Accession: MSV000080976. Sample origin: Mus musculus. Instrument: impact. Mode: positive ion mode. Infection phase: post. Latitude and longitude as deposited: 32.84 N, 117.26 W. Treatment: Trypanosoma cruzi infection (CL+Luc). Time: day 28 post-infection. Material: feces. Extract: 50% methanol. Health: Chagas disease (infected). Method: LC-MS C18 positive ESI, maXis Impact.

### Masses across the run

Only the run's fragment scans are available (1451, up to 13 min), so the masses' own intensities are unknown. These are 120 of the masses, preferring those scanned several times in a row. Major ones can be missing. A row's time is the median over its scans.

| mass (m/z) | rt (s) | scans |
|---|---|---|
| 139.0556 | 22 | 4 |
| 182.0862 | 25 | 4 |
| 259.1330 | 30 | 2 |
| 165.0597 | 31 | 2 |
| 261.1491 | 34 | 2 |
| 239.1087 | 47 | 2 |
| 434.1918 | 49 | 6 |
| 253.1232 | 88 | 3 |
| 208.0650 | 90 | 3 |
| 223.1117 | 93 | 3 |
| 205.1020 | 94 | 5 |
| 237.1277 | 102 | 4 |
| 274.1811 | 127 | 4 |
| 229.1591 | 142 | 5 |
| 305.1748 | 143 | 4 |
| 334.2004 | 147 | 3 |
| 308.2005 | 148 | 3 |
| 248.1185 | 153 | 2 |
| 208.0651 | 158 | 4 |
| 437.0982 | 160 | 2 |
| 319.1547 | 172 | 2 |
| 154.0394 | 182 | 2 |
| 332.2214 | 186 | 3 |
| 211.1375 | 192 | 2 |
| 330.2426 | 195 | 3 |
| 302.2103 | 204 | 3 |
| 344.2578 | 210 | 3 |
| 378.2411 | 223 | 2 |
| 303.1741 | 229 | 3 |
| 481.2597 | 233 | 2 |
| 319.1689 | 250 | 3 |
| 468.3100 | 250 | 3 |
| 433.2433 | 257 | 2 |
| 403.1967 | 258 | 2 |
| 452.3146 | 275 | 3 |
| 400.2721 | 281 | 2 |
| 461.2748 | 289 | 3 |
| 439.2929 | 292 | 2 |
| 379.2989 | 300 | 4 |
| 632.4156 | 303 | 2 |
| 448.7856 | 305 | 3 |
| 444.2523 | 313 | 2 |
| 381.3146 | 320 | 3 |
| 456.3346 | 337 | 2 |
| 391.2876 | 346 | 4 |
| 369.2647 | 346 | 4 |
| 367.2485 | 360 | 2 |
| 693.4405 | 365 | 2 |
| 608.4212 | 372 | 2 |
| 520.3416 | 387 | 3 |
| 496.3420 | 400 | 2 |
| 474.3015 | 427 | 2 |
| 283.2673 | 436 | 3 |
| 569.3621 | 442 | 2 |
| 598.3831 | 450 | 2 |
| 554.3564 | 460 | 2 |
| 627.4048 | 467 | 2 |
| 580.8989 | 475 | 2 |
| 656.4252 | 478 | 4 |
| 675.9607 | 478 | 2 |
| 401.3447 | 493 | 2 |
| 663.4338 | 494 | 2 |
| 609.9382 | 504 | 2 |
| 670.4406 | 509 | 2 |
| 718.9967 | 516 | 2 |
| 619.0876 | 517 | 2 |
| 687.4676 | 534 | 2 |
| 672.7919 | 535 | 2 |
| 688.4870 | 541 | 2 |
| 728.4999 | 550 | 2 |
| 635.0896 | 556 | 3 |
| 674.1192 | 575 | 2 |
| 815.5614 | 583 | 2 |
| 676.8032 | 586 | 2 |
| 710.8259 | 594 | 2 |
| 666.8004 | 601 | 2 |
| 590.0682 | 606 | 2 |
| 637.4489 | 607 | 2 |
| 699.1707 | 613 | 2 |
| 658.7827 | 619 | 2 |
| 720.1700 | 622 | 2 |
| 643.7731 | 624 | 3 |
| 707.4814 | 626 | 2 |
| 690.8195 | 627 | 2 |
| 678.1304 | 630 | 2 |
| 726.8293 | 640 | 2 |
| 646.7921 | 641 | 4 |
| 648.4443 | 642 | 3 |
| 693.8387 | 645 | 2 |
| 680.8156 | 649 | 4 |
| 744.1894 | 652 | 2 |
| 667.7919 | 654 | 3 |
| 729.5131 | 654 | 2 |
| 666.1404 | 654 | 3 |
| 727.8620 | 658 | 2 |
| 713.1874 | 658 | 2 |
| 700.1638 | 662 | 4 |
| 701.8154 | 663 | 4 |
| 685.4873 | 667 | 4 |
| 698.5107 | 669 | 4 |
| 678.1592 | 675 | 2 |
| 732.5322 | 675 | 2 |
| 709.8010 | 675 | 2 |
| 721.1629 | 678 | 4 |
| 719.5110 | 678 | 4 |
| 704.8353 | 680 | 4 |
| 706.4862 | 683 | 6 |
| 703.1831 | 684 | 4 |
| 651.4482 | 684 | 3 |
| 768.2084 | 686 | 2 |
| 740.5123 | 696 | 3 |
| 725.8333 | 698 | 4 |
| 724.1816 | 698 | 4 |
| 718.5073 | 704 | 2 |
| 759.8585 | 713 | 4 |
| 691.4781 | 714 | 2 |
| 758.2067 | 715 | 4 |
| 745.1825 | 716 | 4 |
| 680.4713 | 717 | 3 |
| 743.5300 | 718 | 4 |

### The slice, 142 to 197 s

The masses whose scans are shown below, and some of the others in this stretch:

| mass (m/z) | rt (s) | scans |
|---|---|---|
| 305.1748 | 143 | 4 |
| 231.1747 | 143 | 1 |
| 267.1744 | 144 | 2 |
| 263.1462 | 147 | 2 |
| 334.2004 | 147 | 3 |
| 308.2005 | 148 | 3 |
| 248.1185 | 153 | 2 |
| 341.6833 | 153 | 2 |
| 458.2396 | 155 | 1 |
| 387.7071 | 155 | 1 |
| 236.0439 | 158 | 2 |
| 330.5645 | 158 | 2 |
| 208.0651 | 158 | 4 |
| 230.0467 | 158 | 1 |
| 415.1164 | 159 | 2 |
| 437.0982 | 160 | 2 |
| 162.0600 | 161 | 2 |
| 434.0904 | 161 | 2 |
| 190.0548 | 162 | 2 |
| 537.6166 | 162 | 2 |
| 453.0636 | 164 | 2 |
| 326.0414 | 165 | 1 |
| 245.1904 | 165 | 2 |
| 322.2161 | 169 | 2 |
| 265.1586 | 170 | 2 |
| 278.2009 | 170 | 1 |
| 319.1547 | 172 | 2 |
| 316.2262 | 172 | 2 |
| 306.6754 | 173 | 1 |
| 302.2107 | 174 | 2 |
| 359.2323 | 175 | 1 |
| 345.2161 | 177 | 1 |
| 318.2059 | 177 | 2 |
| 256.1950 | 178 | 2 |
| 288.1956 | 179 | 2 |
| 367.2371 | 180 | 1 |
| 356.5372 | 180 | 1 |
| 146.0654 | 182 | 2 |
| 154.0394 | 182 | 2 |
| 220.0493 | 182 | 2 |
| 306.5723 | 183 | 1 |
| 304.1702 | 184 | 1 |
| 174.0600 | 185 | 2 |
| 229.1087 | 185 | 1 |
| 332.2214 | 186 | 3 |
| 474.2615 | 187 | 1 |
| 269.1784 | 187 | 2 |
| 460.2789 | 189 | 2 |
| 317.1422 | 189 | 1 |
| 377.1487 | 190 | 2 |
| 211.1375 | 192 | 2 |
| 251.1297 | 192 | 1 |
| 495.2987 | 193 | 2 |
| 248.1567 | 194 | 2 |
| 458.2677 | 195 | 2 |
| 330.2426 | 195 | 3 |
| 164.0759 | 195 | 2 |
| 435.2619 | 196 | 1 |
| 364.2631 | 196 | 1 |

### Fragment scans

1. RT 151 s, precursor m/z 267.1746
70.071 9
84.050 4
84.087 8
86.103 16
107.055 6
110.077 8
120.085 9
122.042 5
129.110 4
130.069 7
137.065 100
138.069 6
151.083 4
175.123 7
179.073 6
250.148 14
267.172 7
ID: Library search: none. Ranked ion formulas (unconfirmed): C11H27N2O3S+ 0.56. Top candidate: [M+H]+ of C11H26N2O3S. Precursor loses NH3 to 250.148.

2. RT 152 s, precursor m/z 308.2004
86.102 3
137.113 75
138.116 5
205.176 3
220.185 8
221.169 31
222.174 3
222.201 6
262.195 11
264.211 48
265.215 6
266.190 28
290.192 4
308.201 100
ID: Best ion formula, uncertain: C16H26N3O3+. A better scan would help confirm this.

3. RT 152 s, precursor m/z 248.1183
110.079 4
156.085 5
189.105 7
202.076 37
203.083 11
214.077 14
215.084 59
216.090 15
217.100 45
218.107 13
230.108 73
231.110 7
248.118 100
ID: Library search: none. No confident formula. Precursor loses H2O to 230.108, CH2O to 218.107, C2H6O to 202.076.

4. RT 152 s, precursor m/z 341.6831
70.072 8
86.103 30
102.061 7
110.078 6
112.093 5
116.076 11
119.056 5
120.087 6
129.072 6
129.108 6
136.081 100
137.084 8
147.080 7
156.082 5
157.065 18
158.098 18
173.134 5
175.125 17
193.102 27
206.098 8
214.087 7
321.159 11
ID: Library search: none. No confident formula. By mass alone: 129.072 C10H9+.

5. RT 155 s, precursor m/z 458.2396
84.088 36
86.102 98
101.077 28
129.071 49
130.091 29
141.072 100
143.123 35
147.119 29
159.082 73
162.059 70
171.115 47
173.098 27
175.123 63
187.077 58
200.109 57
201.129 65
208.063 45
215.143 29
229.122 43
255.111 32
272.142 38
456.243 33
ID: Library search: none. No confident formula. By mass alone: 147.119 C11H15+, 129.071 C10H9+.

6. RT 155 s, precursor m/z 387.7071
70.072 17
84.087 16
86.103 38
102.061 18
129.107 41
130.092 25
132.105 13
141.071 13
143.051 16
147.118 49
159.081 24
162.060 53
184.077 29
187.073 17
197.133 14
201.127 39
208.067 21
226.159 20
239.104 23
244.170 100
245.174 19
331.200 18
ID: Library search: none. No confident formula. By mass alone: 147.118 C11H15+, 141.071 C11H9+.

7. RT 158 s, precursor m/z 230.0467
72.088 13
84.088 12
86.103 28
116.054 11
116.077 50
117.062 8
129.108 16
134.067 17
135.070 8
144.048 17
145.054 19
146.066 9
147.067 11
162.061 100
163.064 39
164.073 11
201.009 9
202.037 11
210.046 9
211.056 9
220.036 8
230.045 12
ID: Best ion formula, uncertain: C7H13NNaO4S+. This ion alone may not settle the call. Some main peaks are unassigned, so the spectrum may be mixed.

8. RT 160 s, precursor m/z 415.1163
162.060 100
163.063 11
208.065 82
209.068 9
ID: Ion formula C20H19N2O8+; adduct and structure open.

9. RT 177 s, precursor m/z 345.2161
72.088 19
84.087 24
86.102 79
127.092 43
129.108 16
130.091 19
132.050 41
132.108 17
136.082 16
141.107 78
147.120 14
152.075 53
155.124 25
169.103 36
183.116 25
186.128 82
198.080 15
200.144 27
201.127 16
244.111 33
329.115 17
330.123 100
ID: Assigned ions: 200.144 C14H18N+, 186.128 C13H16N+, 169.103 C13H13+. Best ion formula, uncertain: C15H29N4O5+. Some main peaks are unassigned, so the spectrum may be mixed.

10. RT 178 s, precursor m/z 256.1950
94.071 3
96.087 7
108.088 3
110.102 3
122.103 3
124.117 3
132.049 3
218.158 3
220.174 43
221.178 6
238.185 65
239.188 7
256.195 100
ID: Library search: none. No confident formula. Precursor loses H2O to 238.185, 2 H2O to 220.174.

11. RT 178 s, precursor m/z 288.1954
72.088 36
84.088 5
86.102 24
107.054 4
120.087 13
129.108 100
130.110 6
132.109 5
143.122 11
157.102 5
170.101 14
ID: Ion C13H26N3O4+, likely [M+H]+ of C13H25N3O4; structure open. Some main peaks are unassigned, so the spectrum may be mixed.

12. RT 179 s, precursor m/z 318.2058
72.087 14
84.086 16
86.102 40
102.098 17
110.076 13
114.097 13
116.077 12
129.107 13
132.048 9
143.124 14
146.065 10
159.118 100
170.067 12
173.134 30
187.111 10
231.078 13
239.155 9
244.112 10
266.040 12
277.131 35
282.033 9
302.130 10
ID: Best ion formula, uncertain: C14H28N3O5+. A better scan would help confirm this. Some main peaks are unassigned, so the spectrum may be mixed.

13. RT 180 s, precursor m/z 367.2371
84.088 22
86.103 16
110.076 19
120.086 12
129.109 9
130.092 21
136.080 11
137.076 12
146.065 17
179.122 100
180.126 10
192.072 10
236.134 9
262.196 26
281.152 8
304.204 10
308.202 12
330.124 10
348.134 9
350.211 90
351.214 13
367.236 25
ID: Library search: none. No confident formula. Precursor loses NH3 to 350.211.

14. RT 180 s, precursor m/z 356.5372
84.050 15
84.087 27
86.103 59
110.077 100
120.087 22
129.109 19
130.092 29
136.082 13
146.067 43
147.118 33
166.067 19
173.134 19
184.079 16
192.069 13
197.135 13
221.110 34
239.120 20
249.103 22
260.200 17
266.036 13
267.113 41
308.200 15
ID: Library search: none. No confident formula. By mass alone: 147.118 C11H15+.

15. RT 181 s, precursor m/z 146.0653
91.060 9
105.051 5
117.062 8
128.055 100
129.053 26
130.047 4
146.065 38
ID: Best ion formula, uncertain: C6H12NOS+. A better scan would help confirm this. Confidence 0.70.

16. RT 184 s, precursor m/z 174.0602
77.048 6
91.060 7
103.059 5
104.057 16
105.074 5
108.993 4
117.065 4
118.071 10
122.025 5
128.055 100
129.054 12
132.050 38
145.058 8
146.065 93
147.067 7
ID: Best ion formula, uncertain: C7H12NO2S+. This ion alone may not settle the call. Confidence 0.68.

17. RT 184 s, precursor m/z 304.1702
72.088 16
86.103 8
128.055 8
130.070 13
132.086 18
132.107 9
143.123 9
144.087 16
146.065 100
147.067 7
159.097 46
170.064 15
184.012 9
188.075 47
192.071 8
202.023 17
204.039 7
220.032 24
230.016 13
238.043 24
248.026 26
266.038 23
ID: Best ion formula, uncertain: C16H22N3O3+. A better scan would help confirm this. Some main peaks are unassigned, so the spectrum may be mixed.

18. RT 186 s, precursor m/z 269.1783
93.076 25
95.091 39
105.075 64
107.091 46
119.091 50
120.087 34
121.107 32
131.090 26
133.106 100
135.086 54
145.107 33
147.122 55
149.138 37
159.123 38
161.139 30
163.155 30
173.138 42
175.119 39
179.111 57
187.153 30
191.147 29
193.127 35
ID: Best ion formula, uncertain: C15H25O4+. A better scan would help confirm this. Some main peaks are unassigned, so the spectrum may be mixed.

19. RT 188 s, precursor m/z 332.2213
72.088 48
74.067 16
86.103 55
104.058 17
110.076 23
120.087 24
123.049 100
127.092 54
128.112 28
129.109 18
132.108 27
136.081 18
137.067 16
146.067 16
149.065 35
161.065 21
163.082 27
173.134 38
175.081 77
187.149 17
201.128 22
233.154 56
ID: Best ion formula, uncertain: C15H30N3O5+. A better scan would help confirm this. Some main peaks are unassigned, so the spectrum may be mixed.

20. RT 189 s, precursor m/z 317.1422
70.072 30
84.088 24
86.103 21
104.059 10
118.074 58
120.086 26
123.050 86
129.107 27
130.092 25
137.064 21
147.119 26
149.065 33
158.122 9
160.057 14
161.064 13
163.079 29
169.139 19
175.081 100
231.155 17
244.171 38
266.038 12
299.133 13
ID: Best ion formula, uncertain: C18H21O5+. A better scan would help confirm this. Some main peaks are unassigned, so the spectrum may be mixed.

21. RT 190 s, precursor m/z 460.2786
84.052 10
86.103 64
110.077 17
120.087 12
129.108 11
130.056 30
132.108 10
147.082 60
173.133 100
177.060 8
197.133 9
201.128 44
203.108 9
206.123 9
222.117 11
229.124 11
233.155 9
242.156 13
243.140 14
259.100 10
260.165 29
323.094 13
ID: Best ion formula, uncertain: C20H38N5O7+. Confidence 0.64.

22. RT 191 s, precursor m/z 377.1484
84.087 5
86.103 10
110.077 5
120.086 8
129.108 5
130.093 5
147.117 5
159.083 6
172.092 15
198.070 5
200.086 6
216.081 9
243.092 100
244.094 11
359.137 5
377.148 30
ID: [M+H]+ of C17H20N4O6; best candidate, uncertain: Riboflavin, Cc1cc2nc3c(=O)[nH]c(=O)nc-3n(CC(O)C(O)C(O)CO)c2cc1C. Confidence 0.52. Likely class: Pteridines and derivatives. A better scan would help confirm this.
Chance of each structure for C17H20N4O6 [M+H]+:
- Riboflavin, Cc1cc2nc3c(=O)[nH]c(=O)nc-3n(CC(O)C(O)C(O)CO)c2cc1C (52%)
- Cc1ccc2c(nc3c(=O)[nH]c(=O)nc-3n2CC(O)C(O)C(O)CO)c1C (9%)
- not listed (39%)

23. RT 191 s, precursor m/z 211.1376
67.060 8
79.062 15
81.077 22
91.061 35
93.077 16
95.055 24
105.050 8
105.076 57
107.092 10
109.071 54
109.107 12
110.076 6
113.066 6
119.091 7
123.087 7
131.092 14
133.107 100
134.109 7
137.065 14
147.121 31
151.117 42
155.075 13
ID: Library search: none. No confident formula. Precursor loses C4H8 to 155.075, C2H4O2 to 151.117, CH2O2 + H2O to 147.121.

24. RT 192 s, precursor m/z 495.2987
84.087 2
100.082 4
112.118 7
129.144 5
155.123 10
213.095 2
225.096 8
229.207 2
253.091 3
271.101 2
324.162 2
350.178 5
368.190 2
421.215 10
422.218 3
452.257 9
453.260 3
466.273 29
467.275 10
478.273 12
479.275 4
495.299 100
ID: Ion C28H39N4O4+, likely [M+H]+ of C28H38N4O4; structure open. Confidence 0.77. Likely class: Macrolactams.
Chance of each structure for C28H38N4O4 [M+H]+:
- O=C1CC2NCCCNCCCCN(CCCN1)C(=O)CCc1ccc(O)c(c1)Oc1ccc2cc1 (in silico) (17%)
- not listed (83%)

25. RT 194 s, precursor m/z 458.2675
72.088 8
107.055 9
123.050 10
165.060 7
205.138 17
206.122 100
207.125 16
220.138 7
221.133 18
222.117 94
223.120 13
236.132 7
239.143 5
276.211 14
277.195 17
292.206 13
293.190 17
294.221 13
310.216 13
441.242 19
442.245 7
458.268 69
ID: Ion C25H36N3O5+, likely [M+H]+ of C25H35N3O5; structure open. Confidence 0.96. Likely class: Phenols.

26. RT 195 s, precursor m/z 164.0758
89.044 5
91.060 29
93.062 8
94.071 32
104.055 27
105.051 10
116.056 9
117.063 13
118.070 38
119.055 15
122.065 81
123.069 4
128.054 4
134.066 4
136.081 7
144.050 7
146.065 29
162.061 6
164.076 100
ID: Best ion formula, uncertain: C6H14NO2S+. A better scan would help confirm this. Confidence 0.52.

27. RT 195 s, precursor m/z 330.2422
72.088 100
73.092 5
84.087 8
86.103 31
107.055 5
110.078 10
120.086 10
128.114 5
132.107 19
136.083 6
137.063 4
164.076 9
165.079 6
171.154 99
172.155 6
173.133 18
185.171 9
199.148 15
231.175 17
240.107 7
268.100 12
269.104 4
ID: Assigned ions: 199.148 C15H19+, 173.133 C13H17+. Best ion formula, uncertain: C16H32N3O4+. Some main peaks are unassigned, so the spectrum may be mixed.

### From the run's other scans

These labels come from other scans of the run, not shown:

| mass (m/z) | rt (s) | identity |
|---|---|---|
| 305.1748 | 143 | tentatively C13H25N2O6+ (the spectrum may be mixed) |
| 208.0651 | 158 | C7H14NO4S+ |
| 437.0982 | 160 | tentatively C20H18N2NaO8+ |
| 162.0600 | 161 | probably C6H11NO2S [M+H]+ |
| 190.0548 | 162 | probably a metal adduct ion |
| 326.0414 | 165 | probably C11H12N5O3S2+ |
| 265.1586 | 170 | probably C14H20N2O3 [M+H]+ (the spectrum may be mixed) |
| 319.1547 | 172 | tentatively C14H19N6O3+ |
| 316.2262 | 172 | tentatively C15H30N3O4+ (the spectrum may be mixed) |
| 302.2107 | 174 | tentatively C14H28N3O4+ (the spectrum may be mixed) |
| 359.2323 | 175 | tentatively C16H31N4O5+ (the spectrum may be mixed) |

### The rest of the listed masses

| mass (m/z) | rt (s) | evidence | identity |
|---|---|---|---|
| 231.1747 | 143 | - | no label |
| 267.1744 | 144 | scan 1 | no label |
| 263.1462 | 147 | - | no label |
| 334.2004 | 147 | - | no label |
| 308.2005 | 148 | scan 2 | tentatively C16H26N3O3+ |
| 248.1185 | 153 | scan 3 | no label |
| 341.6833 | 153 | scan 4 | no label |
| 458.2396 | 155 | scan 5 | no label |
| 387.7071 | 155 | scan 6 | no label |
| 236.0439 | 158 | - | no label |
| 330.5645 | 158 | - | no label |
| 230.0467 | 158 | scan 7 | tentatively C7H13NNaO4S+ (the spectrum may be mixed) |
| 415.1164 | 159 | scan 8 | probably C20H19N2O8+ |
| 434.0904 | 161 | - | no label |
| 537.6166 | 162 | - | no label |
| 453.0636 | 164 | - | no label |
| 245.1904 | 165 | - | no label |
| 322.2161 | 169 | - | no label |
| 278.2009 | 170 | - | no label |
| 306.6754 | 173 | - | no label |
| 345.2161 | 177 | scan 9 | tentatively C15H29N4O5+ (the spectrum may be mixed) |
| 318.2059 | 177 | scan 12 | tentatively C14H28N3O5+ (the spectrum may be mixed) |
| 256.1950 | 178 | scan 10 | no label |
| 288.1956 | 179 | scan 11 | probably C13H25N3O4 [M+H]+ (the spectrum may be mixed) |
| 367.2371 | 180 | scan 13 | no label |
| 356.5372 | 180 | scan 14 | no label |
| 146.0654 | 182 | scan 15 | tentatively C6H12NOS+ |
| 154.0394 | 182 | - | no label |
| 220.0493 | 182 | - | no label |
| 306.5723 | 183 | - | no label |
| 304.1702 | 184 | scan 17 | tentatively C16H22N3O3+ (the spectrum may be mixed) |
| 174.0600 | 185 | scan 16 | tentatively C7H12NO2S+ |
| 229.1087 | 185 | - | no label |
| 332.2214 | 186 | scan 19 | tentatively C15H30N3O5+ (the spectrum may be mixed) |
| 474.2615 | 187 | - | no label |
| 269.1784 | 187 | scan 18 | tentatively C15H25O4+ (the spectrum may be mixed) |
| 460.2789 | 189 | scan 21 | tentatively C20H38N5O7+ |
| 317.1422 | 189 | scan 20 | tentatively C18H21O5+ (the spectrum may be mixed) |
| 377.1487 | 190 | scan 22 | tentatively Riboflavin, C17H20N4O6 [M+H]+ |
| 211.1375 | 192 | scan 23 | no label |
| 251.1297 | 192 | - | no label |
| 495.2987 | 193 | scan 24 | probably C28H38N4O4 [M+H]+ |
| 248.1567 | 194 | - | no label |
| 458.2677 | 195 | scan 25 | probably C25H35N3O5 [M+H]+ |
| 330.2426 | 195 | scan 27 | tentatively C16H32N3O4+ (the spectrum may be mixed) |
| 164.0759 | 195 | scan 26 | tentatively C6H14NO2S+ |
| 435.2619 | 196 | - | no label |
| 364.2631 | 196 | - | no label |